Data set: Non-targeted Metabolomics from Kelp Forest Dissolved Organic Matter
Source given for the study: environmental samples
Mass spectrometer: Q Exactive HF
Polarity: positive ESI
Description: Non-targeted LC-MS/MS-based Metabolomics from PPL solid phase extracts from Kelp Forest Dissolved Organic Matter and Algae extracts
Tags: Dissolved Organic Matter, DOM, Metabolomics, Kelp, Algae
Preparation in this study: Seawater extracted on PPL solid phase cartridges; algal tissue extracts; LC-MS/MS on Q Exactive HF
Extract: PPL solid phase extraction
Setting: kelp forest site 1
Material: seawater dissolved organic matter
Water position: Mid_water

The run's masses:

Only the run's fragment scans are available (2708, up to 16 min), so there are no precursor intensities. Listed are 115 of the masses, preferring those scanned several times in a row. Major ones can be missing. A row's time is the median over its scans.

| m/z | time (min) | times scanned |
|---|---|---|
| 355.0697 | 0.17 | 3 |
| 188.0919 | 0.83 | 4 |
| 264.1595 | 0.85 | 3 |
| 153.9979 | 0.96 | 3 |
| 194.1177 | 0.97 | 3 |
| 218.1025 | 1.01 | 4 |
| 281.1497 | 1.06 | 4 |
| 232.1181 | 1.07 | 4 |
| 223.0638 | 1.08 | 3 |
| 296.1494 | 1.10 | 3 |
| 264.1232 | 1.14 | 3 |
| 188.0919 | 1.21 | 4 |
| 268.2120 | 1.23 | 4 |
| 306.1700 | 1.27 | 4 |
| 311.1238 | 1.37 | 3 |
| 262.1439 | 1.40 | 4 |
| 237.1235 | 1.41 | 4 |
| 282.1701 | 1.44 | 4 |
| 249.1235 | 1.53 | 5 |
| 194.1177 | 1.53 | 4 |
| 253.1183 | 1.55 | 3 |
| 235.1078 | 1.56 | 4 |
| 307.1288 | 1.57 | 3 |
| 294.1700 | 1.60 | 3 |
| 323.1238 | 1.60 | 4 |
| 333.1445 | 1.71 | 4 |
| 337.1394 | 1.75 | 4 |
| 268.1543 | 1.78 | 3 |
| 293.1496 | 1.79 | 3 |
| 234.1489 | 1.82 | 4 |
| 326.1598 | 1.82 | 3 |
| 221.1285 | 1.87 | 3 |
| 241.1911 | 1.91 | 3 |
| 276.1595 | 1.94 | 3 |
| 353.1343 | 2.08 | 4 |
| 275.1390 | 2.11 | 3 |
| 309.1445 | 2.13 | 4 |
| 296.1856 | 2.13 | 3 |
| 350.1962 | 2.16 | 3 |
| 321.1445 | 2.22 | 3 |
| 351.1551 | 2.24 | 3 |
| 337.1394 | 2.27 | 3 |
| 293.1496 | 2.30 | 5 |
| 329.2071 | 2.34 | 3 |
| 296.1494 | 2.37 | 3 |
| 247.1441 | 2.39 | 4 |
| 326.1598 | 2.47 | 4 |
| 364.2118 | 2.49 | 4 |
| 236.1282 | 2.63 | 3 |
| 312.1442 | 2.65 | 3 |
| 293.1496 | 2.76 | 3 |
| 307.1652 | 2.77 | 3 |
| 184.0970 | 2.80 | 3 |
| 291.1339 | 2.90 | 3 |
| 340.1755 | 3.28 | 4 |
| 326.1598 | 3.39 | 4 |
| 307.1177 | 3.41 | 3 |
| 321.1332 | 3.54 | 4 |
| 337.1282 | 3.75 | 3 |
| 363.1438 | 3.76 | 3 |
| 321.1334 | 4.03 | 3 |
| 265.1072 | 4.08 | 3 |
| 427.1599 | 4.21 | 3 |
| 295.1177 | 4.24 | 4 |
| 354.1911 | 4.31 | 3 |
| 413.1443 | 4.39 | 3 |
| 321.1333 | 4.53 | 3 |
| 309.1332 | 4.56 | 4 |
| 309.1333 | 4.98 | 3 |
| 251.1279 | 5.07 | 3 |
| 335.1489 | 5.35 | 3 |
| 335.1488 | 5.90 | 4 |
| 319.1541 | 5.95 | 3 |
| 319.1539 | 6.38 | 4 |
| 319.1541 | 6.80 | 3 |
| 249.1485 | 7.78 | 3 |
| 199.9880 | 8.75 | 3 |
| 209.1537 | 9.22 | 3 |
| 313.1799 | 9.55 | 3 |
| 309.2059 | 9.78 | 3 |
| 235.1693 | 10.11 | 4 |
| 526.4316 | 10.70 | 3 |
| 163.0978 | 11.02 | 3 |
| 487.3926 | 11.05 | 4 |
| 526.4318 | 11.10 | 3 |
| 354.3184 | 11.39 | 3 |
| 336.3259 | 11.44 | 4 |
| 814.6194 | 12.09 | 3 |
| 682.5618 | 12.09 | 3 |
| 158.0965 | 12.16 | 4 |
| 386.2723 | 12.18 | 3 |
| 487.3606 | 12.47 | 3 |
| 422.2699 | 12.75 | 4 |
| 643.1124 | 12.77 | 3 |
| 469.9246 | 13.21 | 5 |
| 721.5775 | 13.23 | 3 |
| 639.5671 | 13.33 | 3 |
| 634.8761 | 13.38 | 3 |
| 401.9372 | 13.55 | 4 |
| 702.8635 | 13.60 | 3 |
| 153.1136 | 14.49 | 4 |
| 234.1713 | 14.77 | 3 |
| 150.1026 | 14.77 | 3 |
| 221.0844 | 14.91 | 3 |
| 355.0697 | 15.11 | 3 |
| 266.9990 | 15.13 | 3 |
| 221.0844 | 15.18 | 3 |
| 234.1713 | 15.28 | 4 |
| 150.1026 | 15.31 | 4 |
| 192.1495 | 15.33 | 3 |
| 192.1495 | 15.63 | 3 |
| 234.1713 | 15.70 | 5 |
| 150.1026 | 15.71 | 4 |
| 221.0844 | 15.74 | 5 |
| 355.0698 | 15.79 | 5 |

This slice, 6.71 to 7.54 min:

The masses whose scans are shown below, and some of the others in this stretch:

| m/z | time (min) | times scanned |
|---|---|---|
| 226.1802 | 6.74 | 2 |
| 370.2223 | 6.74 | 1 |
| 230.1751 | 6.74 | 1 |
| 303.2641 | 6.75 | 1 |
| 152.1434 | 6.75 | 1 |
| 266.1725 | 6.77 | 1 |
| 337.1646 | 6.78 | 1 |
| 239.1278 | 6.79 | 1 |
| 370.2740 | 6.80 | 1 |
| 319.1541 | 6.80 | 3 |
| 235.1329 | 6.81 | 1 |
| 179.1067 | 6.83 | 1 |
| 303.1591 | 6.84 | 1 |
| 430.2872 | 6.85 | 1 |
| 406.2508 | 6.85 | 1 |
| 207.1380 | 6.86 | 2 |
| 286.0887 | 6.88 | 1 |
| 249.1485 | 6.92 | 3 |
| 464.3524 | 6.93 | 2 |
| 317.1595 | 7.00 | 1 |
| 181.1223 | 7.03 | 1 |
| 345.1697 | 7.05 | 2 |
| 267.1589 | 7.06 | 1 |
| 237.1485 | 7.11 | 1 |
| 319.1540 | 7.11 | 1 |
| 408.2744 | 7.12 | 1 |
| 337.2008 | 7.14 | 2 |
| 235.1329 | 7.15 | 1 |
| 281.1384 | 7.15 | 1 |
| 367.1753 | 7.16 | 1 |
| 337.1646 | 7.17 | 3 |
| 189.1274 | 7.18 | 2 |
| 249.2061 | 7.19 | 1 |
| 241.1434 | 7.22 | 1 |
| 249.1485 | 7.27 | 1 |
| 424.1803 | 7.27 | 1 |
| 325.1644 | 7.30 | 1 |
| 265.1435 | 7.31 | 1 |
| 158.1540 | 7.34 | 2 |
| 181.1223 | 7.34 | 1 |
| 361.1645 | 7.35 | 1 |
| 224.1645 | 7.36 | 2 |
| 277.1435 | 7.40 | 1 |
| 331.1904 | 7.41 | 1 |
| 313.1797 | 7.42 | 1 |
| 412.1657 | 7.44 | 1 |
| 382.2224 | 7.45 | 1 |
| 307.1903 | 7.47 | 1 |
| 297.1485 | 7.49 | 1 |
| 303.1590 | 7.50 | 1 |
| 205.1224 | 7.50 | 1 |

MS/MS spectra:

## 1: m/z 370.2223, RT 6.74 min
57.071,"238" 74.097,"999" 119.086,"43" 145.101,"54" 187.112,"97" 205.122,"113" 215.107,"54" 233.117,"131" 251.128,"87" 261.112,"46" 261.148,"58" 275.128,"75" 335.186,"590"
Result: Ion formula C19H32NO6+; adduct and structure open. Estimated probability 0.99.
Assigned peaks: m/z 57.071 C4H9+; m/z 119.086 C9H11+; m/z 145.101 C11H13+; m/z 187.112 C13H15O+; m/z 205.122 C13H17O2+; m/z 251.128 C14H19O4+; m/z 261.148 C16H21O3+; m/z 275.128 C16H19O4+; m/z 335.186 C19H27O5+

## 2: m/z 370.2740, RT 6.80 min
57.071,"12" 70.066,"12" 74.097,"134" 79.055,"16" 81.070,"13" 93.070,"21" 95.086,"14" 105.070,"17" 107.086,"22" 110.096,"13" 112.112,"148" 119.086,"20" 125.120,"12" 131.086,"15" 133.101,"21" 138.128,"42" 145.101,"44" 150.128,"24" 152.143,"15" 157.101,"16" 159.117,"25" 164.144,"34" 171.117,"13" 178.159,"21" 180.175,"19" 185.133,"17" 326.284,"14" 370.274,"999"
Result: Ion formula C24H36NO2+; adduct and structure open. Estimated probability 0.99.
Assigned peaks: m/z 57.071 C4H9+; m/z 70.066 C4H8N+; m/z 74.097 C4H12N+; m/z 79.055 C6H7+; m/z 81.070 C6H9+; m/z 93.070 C7H9+; m/z 95.086 C7H11+; m/z 105.070 C8H9+; m/z 107.086 C8H11+; m/z 110.096 C7H12N+; m/z 112.112 C7H14N+; m/z 119.086 C9H11+; m/z 131.086 C10H11+; m/z 133.101 C10H13+; m/z 138.128 C9H16N+; m/z 145.101 C11H13+; m/z 150.128 C10H16N+; m/z 152.143 C10H18N+; m/z 157.101 C12H13+; m/z 159.117 C12H15+; m/z 164.144 C11H18N+; m/z 171.117 C13H15+; m/z 178.159 C12H20N+; m/z 180.175 C12H22N+; m/z 185.133 C14H17+; m/z 326.284 C23H36N+; m/z 370.274 C24H36NO2+ (precursor)

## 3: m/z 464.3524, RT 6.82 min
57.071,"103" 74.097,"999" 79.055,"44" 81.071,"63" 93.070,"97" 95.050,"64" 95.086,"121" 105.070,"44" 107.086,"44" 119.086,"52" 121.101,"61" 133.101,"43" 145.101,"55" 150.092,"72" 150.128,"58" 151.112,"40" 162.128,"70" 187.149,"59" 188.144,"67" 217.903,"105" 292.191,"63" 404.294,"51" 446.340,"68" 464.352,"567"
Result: Ion formula probably C31H46NO2+. Estimated probability 0.61.
Assigned peaks: m/z 57.071 C4H9+; m/z 74.097 C4H12N+; m/z 79.055 C6H7+; m/z 81.071 C6H9+; m/z 93.070 C7H9+; m/z 95.050 C6H7O+; m/z 95.086 C7H11+; m/z 105.070 C8H9+; m/z 107.086 C8H11+; m/z 119.086 C9H11+; m/z 121.101 C9H13+; m/z 133.101 C10H13+; m/z 145.101 C11H13+; m/z 150.092 C9H12NO+; m/z 150.128 C10H16N+; m/z 151.112 C10H15O+; m/z 162.128 C11H16N+; m/z 187.149 C14H19+; m/z 188.144 C13H18N+; m/z 464.352 C31H46NO2+ (precursor)

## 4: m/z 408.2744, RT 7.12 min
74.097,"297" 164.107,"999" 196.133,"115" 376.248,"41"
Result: Ion formula probably C23H38NO5+. Estimated probability 0.80.
Assigned peaks: m/z 74.097 C4H12N+; m/z 164.107 C10H14NO+; m/z 196.133 C11H18NO2+; m/z 376.248 C22H34NO4+

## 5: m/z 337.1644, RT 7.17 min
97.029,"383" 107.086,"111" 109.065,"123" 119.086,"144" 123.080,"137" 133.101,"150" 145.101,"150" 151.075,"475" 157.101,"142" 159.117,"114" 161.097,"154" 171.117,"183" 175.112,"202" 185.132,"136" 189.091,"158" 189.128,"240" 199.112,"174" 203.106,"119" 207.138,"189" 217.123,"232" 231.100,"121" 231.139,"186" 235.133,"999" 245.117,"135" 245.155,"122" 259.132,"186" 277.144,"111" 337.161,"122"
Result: Ion formula C18H25O6+; adduct and structure open. Estimated probability 1.00.
Assigned peaks: m/z 97.029 C5H5O2+; m/z 107.086 C8H11+; m/z 109.065 C7H9O+; m/z 119.086 C9H11+; m/z 123.080 C8H11O+; m/z 133.101 C10H13+; m/z 145.101 C11H13+; m/z 151.075 C9H11O2+; m/z 157.101 C12H13+; m/z 159.117 C12H15+; m/z 161.097 C11H13O+; m/z 171.117 C13H15+; m/z 175.112 C12H15O+; m/z 185.132 C14H17+; m/z 189.091 C12H13O2+; m/z 189.128 C13H17O+; m/z 199.112 C14H15O+; m/z 203.106 C13H15O2+; m/z 207.138 C13H19O2+; m/z 217.123 C14H17O2+; m/z 231.139 C15H19O2+; m/z 235.133 C14H19O3+; m/z 245.117 C15H17O3+; m/z 245.155 C16H21O2+; m/z 277.144 C16H21O4+

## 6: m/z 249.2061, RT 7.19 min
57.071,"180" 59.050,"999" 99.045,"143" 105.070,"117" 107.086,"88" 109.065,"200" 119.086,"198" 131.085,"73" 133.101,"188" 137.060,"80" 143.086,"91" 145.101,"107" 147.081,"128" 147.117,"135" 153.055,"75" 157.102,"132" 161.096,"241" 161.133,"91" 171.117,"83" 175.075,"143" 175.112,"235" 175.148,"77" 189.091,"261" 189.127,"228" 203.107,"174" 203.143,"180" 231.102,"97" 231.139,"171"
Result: Ion C13H29O4+, likely [M+H]+ of C13H28O4; structure open. Estimated probability 0.94. Class: Organooxygen compounds.
Assigned peaks: m/z 57.071 C4H9+; m/z 59.050 C3H7O+; m/z 99.045 C5H7O2+; m/z 105.070 C8H9+; m/z 107.086 C8H11+; m/z 109.065 C7H9O+; m/z 119.086 C9H11+; m/z 133.101 C10H13+; m/z 147.117 C11H15+; m/z 161.133 C12H17+

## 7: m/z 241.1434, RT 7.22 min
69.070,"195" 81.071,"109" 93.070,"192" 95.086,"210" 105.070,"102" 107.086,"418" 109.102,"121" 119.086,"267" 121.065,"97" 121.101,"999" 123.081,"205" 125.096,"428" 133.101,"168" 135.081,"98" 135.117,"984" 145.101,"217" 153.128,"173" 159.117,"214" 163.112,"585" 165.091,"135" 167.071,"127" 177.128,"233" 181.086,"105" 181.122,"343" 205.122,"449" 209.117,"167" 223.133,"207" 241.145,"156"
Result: Ion C13H21O4+, likely [M+H]+ of C13H20O4; structure open. Estimated probability 0.95.
Assigned peaks: m/z 69.070 C5H9+; m/z 81.071 C6H9+; m/z 93.070 C7H9+; m/z 95.086 C7H11+; m/z 105.070 C8H9+; m/z 107.086 C8H11+; m/z 109.102 C8H13+; m/z 119.086 C9H11+; m/z 121.065 C8H9O+; m/z 121.101 C9H13+; m/z 123.081 C8H11O+; m/z 125.096 C8H13O+; m/z 133.101 C10H13+; m/z 135.081 C9H11O+; m/z 135.117 C10H15+; m/z 145.101 C11H13+; m/z 153.128 C10H17O+; m/z 159.117 C12H15+; m/z 163.112 C11H15O+; m/z 165.091 C10H13O2+; m/z 167.071 C9H11O3+; m/z 177.128 C12H17O+; m/z 181.086 C10H13O3+; m/z 181.122 C11H17O2+; m/z 205.122 C13H17O2+; m/z 209.117 C12H17O3+; m/z 223.133 C13H19O3+; m/z 241.145 C13H21O4+ (precursor)

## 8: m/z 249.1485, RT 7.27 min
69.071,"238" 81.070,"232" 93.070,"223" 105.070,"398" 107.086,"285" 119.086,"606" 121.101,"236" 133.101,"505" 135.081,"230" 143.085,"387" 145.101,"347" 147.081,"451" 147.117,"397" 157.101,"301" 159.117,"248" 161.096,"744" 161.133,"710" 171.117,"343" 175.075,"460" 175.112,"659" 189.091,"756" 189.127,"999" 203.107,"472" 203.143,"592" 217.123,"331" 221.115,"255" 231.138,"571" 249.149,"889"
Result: Ion C15H21O3+, likely [M+H]+ of C15H20O3; structure open. Estimated probability 0.84.
Assigned peaks: m/z 69.071 C5H9+; m/z 81.070 C6H9+; m/z 93.070 C7H9+; m/z 105.070 C8H9+; m/z 107.086 C8H11+; m/z 119.086 C9H11+; m/z 121.101 C9H13+; m/z 133.101 C10H13+; m/z 135.081 C9H11O+; m/z 143.085 C11H11+; m/z 145.101 C11H13+; m/z 147.081 C10H11O+; m/z 147.117 C11H15+; m/z 157.101 C12H13+; m/z 159.117 C12H15+; m/z 161.096 C11H13O+; m/z 161.133 C12H17+; m/z 171.117 C13H15+; m/z 175.075 C11H11O2+; m/z 175.112 C12H15O+; m/z 189.091 C12H13O2+; m/z 189.127 C13H17O+; m/z 203.107 C13H15O2+; m/z 203.143 C14H19O+; m/z 217.123 C14H17O2+; m/z 231.138 C15H19O2+; m/z 249.149 C15H21O3+ (precursor)

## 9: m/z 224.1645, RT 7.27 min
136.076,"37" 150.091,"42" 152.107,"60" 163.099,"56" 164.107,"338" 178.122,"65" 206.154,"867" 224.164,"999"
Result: Ion C13H22NO2+, likely [M+H]+ of C13H21NO2; structure open. Estimated probability 0.86.
Assigned peaks: m/z 136.076 C8H10NO+; m/z 152.107 C9H14NO+; m/z 164.107 C10H14NO+; m/z 178.122 C11H16NO+; m/z 206.154 C13H20NO+; m/z 224.164 C13H22NO2+ (precursor)

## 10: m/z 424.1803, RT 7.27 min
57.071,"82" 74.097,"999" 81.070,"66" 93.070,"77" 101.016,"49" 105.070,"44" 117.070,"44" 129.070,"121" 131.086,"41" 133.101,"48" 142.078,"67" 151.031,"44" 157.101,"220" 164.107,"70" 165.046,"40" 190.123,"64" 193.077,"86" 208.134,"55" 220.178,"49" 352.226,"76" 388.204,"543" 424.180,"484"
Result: Losses from the precursor: HCl to 388.204. Low-mass fragments fit 164.107 C10H14NO+, 157.101 C12H13+, 129.070 C10H9+, 93.070 C7H9+, 81.070 C6H9+, 74.097 C4H12N+.

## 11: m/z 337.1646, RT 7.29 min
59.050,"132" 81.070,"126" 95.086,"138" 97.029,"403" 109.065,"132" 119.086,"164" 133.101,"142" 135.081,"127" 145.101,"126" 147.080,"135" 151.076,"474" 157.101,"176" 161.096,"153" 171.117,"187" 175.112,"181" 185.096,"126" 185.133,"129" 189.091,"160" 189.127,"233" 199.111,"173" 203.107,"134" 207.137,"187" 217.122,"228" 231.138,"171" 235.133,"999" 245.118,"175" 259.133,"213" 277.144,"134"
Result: Ion formula C18H25O6+; adduct and structure open. Estimated probability 1.00.
Assigned peaks: m/z 59.050 C3H7O+; m/z 81.070 C6H9+; m/z 95.086 C7H11+; m/z 97.029 C5H5O2+; m/z 109.065 C7H9O+; m/z 119.086 C9H11+; m/z 133.101 C10H13+; m/z 135.081 C9H11O+; m/z 145.101 C11H13+; m/z 147.080 C10H11O+; m/z 151.076 C9H11O2+; m/z 157.101 C12H13+; m/z 161.096 C11H13O+; m/z 171.117 C13H15+; m/z 175.112 C12H15O+; m/z 185.096 C13H13O+; m/z 185.133 C14H17+; m/z 189.091 C12H13O2+; m/z 189.127 C13H17O+; m/z 203.107 C13H15O2+; m/z 217.122 C14H17O2+; m/z 231.138 C15H19O2+; m/z 235.133 C14H19O3+; m/z 245.118 C15H17O3+; m/z 259.133 C16H19O3+; m/z 277.144 C16H21O4+

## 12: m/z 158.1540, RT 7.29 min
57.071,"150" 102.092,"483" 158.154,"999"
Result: Ion C9H20NO+, likely [M+H]+ of C9H19NO; structure open. Estimated probability 0.97.
Assigned peaks: m/z 57.071 C4H9+; m/z 102.092 C5H12NO+; m/z 158.154 C9H20NO+ (precursor)

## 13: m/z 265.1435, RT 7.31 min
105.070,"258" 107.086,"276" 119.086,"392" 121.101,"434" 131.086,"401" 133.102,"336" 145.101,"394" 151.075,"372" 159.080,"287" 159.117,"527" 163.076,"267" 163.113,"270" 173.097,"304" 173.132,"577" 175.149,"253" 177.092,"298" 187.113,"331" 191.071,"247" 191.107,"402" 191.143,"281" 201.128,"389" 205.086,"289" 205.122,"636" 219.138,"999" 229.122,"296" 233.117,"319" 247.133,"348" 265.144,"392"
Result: Ion formula C15H21O4+; adduct and structure open. Estimated probability 1.00. Class: Prenol lipids.
Assigned peaks: m/z 105.070 C8H9+; m/z 107.086 C8H11+; m/z 119.086 C9H11+; m/z 121.101 C9H13+; m/z 131.086 C10H11+; m/z 133.102 C10H13+; m/z 145.101 C11H13+; m/z 151.075 C9H11O2+; m/z 159.080 C11H11O+; m/z 159.117 C12H15+; m/z 163.076 C10H11O2+; m/z 163.113 C11H15O+; m/z 173.097 C12H13O+; m/z 173.132 C13H17+; m/z 175.149 C13H19+; m/z 177.092 C11H13O2+; m/z 187.113 C13H15O+; m/z 191.071 C11H11O3+; m/z 191.107 C12H15O2+; m/z 191.143 C13H19O+; m/z 201.128 C14H17O+; m/z 205.086 C12H13O3+; m/z 205.122 C13H17O2+; m/z 219.138 C14H19O2+; m/z 229.122 C15H17O2+; m/z 247.133 C15H19O3+; m/z 265.144 C15H21O4+ (precursor)

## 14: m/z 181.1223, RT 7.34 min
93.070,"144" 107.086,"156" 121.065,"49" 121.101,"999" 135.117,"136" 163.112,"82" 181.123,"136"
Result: Ion C11H17O2+, likely [M+H]+ of C11H16O2; structure open. Estimated probability 0.87.
Assigned peaks: m/z 93.070 C7H9+; m/z 107.086 C8H11+; m/z 121.065 C8H9O+; m/z 121.101 C9H13+; m/z 135.117 C10H15+; m/z 163.112 C11H15O+; m/z 181.123 C11H17O2+ (precursor)

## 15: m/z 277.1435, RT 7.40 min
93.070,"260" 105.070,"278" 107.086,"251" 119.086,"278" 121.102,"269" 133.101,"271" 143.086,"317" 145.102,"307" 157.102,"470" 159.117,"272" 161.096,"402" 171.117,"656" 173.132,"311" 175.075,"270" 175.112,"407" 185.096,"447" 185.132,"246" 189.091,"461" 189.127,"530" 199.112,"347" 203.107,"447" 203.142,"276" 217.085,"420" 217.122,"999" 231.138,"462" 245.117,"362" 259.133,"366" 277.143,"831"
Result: Ion formula C16H21O4+; adduct and structure open. Estimated probability 1.00.
Assigned peaks: m/z 93.070 C7H9+; m/z 105.070 C8H9+; m/z 107.086 C8H11+; m/z 119.086 C9H11+; m/z 121.102 C9H13+; m/z 133.101 C10H13+; m/z 143.086 C11H11+; m/z 145.102 C11H13+; m/z 157.102 C12H13+; m/z 159.117 C12H15+; m/z 161.096 C11H13O+; m/z 171.117 C13H15+; m/z 173.132 C13H17+; m/z 175.112 C12H15O+; m/z 185.096 C13H13O+; m/z 185.132 C14H17+; m/z 189.091 C12H13O2+; m/z 189.127 C13H17O+; m/z 199.112 C14H15O+; m/z 203.107 C13H15O2+; m/z 217.085 C13H13O3+; m/z 217.122 C14H17O2+; m/z 231.138 C15H19O2+; m/z 245.117 C15H17O3+; m/z 259.133 C16H19O3+; m/z 277.143 C16H21O4+ (precursor)

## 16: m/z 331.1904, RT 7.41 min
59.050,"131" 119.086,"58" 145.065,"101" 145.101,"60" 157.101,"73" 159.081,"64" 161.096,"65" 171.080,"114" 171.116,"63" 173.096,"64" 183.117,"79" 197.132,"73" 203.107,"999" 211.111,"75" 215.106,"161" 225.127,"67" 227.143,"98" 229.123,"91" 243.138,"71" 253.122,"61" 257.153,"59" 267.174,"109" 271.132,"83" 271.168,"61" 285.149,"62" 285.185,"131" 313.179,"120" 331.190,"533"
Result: [M+H]+ of C20H26O4; a weak lead is 15-Hydroxy-7-oxodehydroabietic acid, CC(C)(O)c1ccc2c(c1)C(=O)CC1C(C)(C(=O)O)CCCC21C or something close to it. Estimated probability 0.54.
Candidates for C20H26O4 [M+H]+, with the chance of each: 50% 15-Hydroxy-7-oxodehydroabietic acid, CC(C)(O)c1ccc2c(c1)C(=O)CC1C(C)(C(=O)O)CCCC21C; 4% CC(C)c1cc2c(cc1O)C(=O)CC1C(C)(C(=O)O)CCCC21C; 3% CC(CO)c1ccc2c(c1)C(=O)CC1C(C)(C(=O)O)CCCC21C (in silico); 43% none of these
Assigned peaks: m/z 59.050 C3H7O+; m/z 119.086 C9H11+; m/z 145.065 C10H9O+; m/z 145.101 C11H13+; m/z 157.101 C12H13+; m/z 159.081 C11H11O+; m/z 161.096 C11H13O+; m/z 171.080 C12H11O+; m/z 171.116 C13H15+; m/z 173.096 C12H13O+; m/z 183.117 C14H15+; m/z 197.132 C15H17+; m/z 203.107 C13H15O2+; m/z 211.111 C15H15O+; m/z 215.106 C14H15O2+; m/z 225.127 C16H17O+; m/z 227.143 C16H19O+; m/z 229.123 C15H17O2+; m/z 243.138 C16H19O2+; m/z 257.153 C17H21O2+; m/z 271.132 C17H19O3+; m/z 285.149 C18H21O3+; m/z 285.185 C19H25O2+; m/z 331.190 C20H27O4+ (precursor)

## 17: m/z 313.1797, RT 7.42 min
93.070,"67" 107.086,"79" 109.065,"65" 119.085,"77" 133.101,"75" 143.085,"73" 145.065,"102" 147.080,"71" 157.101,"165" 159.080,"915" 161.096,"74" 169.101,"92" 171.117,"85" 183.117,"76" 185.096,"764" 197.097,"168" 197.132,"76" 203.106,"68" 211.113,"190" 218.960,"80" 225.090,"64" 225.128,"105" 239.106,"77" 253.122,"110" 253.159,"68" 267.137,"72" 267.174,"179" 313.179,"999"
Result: Appears at about the same time as scan 16, and together they fit one molecule, C20H26O4, as [M+H]+ there and [M+H-H2O]+ here. So this ion is probably C20H25O3+.
Assigned peaks: m/z 93.070 C7H9+; m/z 107.086 C8H11+; m/z 109.065 C7H9O+; m/z 119.085 C9H11+; m/z 133.101 C10H13+; m/z 143.085 C11H11+; m/z 145.065 C10H9O+; m/z 147.080 C10H11O+; m/z 157.101 C12H13+; m/z 159.080 C11H11O+; m/z 161.096 C11H13O+; m/z 169.101 C13H13+; m/z 171.117 C13H15+; m/z 183.117 C14H15+; m/z 185.096 C13H13O+; m/z 197.097 C14H13O+; m/z 197.132 C15H17+; m/z 211.113 C15H15O+; m/z 225.128 C16H17O+; m/z 253.122 C17H17O2+; m/z 253.159 C18H21O+; m/z 313.179 C20H25O3+ (precursor)

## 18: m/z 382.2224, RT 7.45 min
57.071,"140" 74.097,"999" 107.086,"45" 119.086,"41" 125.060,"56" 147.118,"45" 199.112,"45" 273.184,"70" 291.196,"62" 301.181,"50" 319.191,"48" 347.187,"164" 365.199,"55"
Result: Ion formula C20H32NO6+; adduct and structure open. Estimated probability 1.00.
Assigned peaks: m/z 57.071 C4H9+; m/z 107.086 C8H11+; m/z 119.086 C9H11+; m/z 125.060 C7H9O2+; m/z 147.118 C11H15+; m/z 199.112 C14H15O+; m/z 291.196 C18H27O3+; m/z 301.181 C19H25O3+; m/z 319.191 C19H27O4+

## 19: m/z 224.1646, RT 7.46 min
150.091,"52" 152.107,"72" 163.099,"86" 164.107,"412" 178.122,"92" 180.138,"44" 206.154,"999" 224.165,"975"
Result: Ion C13H22NO2+, likely [M+H]+ of C13H21NO2; structure open. Estimated probability 0.86.
Assigned peaks: m/z 150.091 C9H12NO+; m/z 152.107 C9H14NO+; m/z 164.107 C10H14NO+; m/z 178.122 C11H16NO+; m/z 180.138 C11H18NO+; m/z 206.154 C13H20NO+; m/z 224.165 C13H22NO2+ (precursor)

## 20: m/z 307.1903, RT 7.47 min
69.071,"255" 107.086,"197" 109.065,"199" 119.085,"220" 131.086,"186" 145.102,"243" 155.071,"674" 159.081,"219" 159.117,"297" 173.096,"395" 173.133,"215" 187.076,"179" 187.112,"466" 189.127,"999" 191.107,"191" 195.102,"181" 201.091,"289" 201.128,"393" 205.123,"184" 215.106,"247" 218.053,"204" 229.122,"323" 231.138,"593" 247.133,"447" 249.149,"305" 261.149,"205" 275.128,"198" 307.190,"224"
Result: Ion formula C18H27O4+; adduct and structure open. Estimated probability 0.98.
Assigned peaks: m/z 69.071 C5H9+; m/z 107.086 C8H11+; m/z 109.065 C7H9O+; m/z 119.085 C9H11+; m/z 131.086 C10H11+; m/z 145.102 C11H13+; m/z 155.071 C8H11O3+; m/z 159.081 C11H11O+; m/z 159.117 C12H15+; m/z 173.096 C12H13O+; m/z 173.133 C13H17+; m/z 187.112 C13H15O+; m/z 189.127 C13H17O+; m/z 191.107 C12H15O2+; m/z 195.102 C11H15O3+; m/z 201.128 C14H17O+; m/z 205.123 C13H17O2+; m/z 229.122 C15H17O2+; m/z 231.138 C15H19O2+; m/z 247.133 C15H19O3+; m/z 249.149 C15H21O3+; m/z 261.149 C16H21O3+; m/z 307.190 C18H27O4+ (precursor)

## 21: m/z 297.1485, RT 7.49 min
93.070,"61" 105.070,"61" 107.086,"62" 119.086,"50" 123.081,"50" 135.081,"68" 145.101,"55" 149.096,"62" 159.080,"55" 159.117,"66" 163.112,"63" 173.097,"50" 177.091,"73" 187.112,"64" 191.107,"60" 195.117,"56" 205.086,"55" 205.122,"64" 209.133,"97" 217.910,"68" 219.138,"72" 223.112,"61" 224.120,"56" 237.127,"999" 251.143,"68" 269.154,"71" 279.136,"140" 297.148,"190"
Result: Ion formula C19H21O3+; adduct and structure open. Estimated probability 1.00.
Assigned peaks: m/z 93.070 C7H9+; m/z 105.070 C8H9+; m/z 107.086 C8H11+; m/z 119.086 C9H11+; m/z 123.081 C8H11O+; m/z 135.081 C9H11O+; m/z 145.101 C11H13+; m/z 149.096 C10H13O+; m/z 159.080 C11H11O+; m/z 159.117 C12H15+; m/z 163.112 C11H15O+; m/z 173.097 C12H13O+; m/z 177.091 C11H13O2+; m/z 187.112 C13H15O+; m/z 191.107 C12H15O2+; m/z 195.117 C15H15+; m/z 205.086 C12H13O3+; m/z 205.122 C13H17O2+; m/z 209.133 C16H17+; m/z 223.112 C16H15O+; m/z 237.127 C17H17O+; m/z 269.154 C18H21O2+; m/z 297.148 C19H21O3+ (precursor)

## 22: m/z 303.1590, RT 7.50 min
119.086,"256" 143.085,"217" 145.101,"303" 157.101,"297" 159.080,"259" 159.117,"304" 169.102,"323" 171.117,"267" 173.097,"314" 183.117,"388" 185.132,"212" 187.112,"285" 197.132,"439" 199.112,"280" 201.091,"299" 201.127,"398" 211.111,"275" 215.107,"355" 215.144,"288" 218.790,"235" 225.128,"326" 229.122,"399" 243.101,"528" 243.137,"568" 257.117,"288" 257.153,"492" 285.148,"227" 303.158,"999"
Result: Ion formula C18H23O4+; adduct and structure open. Estimated probability 1.00.
Assigned peaks: m/z 119.086 C9H11+; m/z 143.085 C11H11+; m/z 145.101 C11H13+; m/z 157.101 C12H13+; m/z 159.080 C11H11O+; m/z 159.117 C12H15+; m/z 169.102 C13H13+; m/z 171.117 C13H15+; m/z 173.097 C12H13O+; m/z 183.117 C14H15+; m/z 185.132 C14H17+; m/z 187.112 C13H15O+; m/z 197.132 C15H17+; m/z 199.112 C14H15O+; m/z 201.091 C13H13O2+; m/z 201.127 C14H17O+; m/z 215.107 C14H15O2+; m/z 215.144 C15H19O+; m/z 225.128 C16H17O+; m/z 229.122 C15H17O2+; m/z 243.101 C15H15O3+; m/z 285.148 C18H21O3+; m/z 303.158 C18H23O4+ (precursor)

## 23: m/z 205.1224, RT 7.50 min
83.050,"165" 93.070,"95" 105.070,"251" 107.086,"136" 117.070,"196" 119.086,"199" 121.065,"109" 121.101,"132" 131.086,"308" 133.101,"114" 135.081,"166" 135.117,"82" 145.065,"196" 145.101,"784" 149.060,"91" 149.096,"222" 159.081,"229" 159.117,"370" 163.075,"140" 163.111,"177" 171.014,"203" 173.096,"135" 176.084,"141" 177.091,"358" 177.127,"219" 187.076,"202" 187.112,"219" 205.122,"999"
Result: Ion formula C13H17O2+; adduct and structure open. Estimated probability 1.00.
Assigned peaks: m/z 83.050 C5H7O+; m/z 93.070 C7H9+; m/z 105.070 C8H9+; m/z 107.086 C8H11+; m/z 117.070 C9H9+; m/z 119.086 C9H11+; m/z 121.065 C8H9O+; m/z 121.101 C9H13+; m/z 131.086 C10H11+; m/z 133.101 C10H13+; m/z 135.081 C9H11O+; m/z 135.117 C10H15+; m/z 145.065 C10H9O+; m/z 145.101 C11H13+; m/z 149.060 C9H9O2+; m/z 149.096 C10H13O+; m/z 159.081 C11H11O+; m/z 159.117 C12H15+; m/z 163.075 C10H11O2+; m/z 163.111 C11H15O+; m/z 173.096 C12H13O+; m/z 176.084 C11H12O2+•; m/z 177.091 C11H13O2+; m/z 177.127 C12H17O+; m/z 187.112 C13H15O+; m/z 205.122 C13H17O2+ (precursor)

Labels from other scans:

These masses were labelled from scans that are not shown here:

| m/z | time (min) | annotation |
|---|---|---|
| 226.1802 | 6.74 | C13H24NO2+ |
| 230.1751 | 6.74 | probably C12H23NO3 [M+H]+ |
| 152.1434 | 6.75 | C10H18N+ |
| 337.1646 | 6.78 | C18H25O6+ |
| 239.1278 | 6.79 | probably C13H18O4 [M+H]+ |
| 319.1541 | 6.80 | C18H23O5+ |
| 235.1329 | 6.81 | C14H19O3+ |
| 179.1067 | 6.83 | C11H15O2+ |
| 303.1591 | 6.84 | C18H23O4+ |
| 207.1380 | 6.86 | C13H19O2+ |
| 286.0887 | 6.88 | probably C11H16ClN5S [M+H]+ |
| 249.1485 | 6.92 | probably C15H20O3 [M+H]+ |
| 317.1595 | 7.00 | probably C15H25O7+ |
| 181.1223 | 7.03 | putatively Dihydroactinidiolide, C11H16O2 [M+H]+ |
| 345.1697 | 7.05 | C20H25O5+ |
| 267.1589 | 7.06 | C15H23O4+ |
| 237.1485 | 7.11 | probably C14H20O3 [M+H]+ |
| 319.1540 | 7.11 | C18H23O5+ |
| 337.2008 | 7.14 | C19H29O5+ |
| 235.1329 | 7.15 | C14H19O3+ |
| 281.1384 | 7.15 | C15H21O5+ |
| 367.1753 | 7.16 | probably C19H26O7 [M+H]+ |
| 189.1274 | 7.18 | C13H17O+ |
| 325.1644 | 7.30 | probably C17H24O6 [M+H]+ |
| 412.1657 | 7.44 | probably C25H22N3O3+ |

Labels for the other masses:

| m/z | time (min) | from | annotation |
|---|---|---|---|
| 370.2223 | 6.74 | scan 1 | C19H32NO6+ |
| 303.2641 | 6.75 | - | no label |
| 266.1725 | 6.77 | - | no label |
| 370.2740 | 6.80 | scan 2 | C24H36NO2+ |
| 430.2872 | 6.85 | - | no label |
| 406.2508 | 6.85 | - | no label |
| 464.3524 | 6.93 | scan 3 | tentatively C31H46NO2+ |
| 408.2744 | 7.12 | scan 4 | tentatively C23H38NO5+ |
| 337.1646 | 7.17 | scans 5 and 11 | C18H25O6+ |
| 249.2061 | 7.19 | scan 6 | probably C13H28O4 [M+H]+ |
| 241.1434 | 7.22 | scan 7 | probably C13H20O4 [M+H]+ |
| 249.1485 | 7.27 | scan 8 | probably C15H20O3 [M+H]+ |
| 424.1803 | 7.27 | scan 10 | no label |
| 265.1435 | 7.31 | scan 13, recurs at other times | C15H21O4+ (perhaps background, or a peak's tail) |
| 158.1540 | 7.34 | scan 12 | probably C9H19NO [M+H]+ |
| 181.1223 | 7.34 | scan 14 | probably C11H16O2 [M+H]+ |
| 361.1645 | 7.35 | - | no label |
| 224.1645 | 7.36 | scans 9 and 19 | probably C13H21NO2 [M+H]+ |
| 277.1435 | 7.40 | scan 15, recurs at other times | C16H21O4+ (perhaps background, or a peak's tail) |
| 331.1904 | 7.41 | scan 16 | tentatively 15-Hydroxy-7-oxodehydroabietic acid or an isomer, C20H26O4 [M+H]+ |
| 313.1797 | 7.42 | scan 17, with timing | probably [M+H-H2O]+ of the molecule that gives 331.1904 (tentatively 15-Hydroxy-7-oxodehydroabietic acid or an isomer) |
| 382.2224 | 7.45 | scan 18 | C20H32NO6+ |
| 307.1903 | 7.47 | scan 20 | C18H27O4+ |
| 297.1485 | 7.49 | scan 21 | C19H21O3+ |
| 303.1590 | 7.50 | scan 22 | C18H23O4+ |
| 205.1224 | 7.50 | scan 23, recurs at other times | C13H17O2+ (perhaps background, or a peak's tail) |

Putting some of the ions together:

- At 7.41 min, 2 masses probably come from one molecule, tentatively 15-Hydroxy-7-oxodehydroabietic acid or an isomer (C20H26O4): 331.1904 [M+H]+ and 313.1797 [M+H-H2O]+.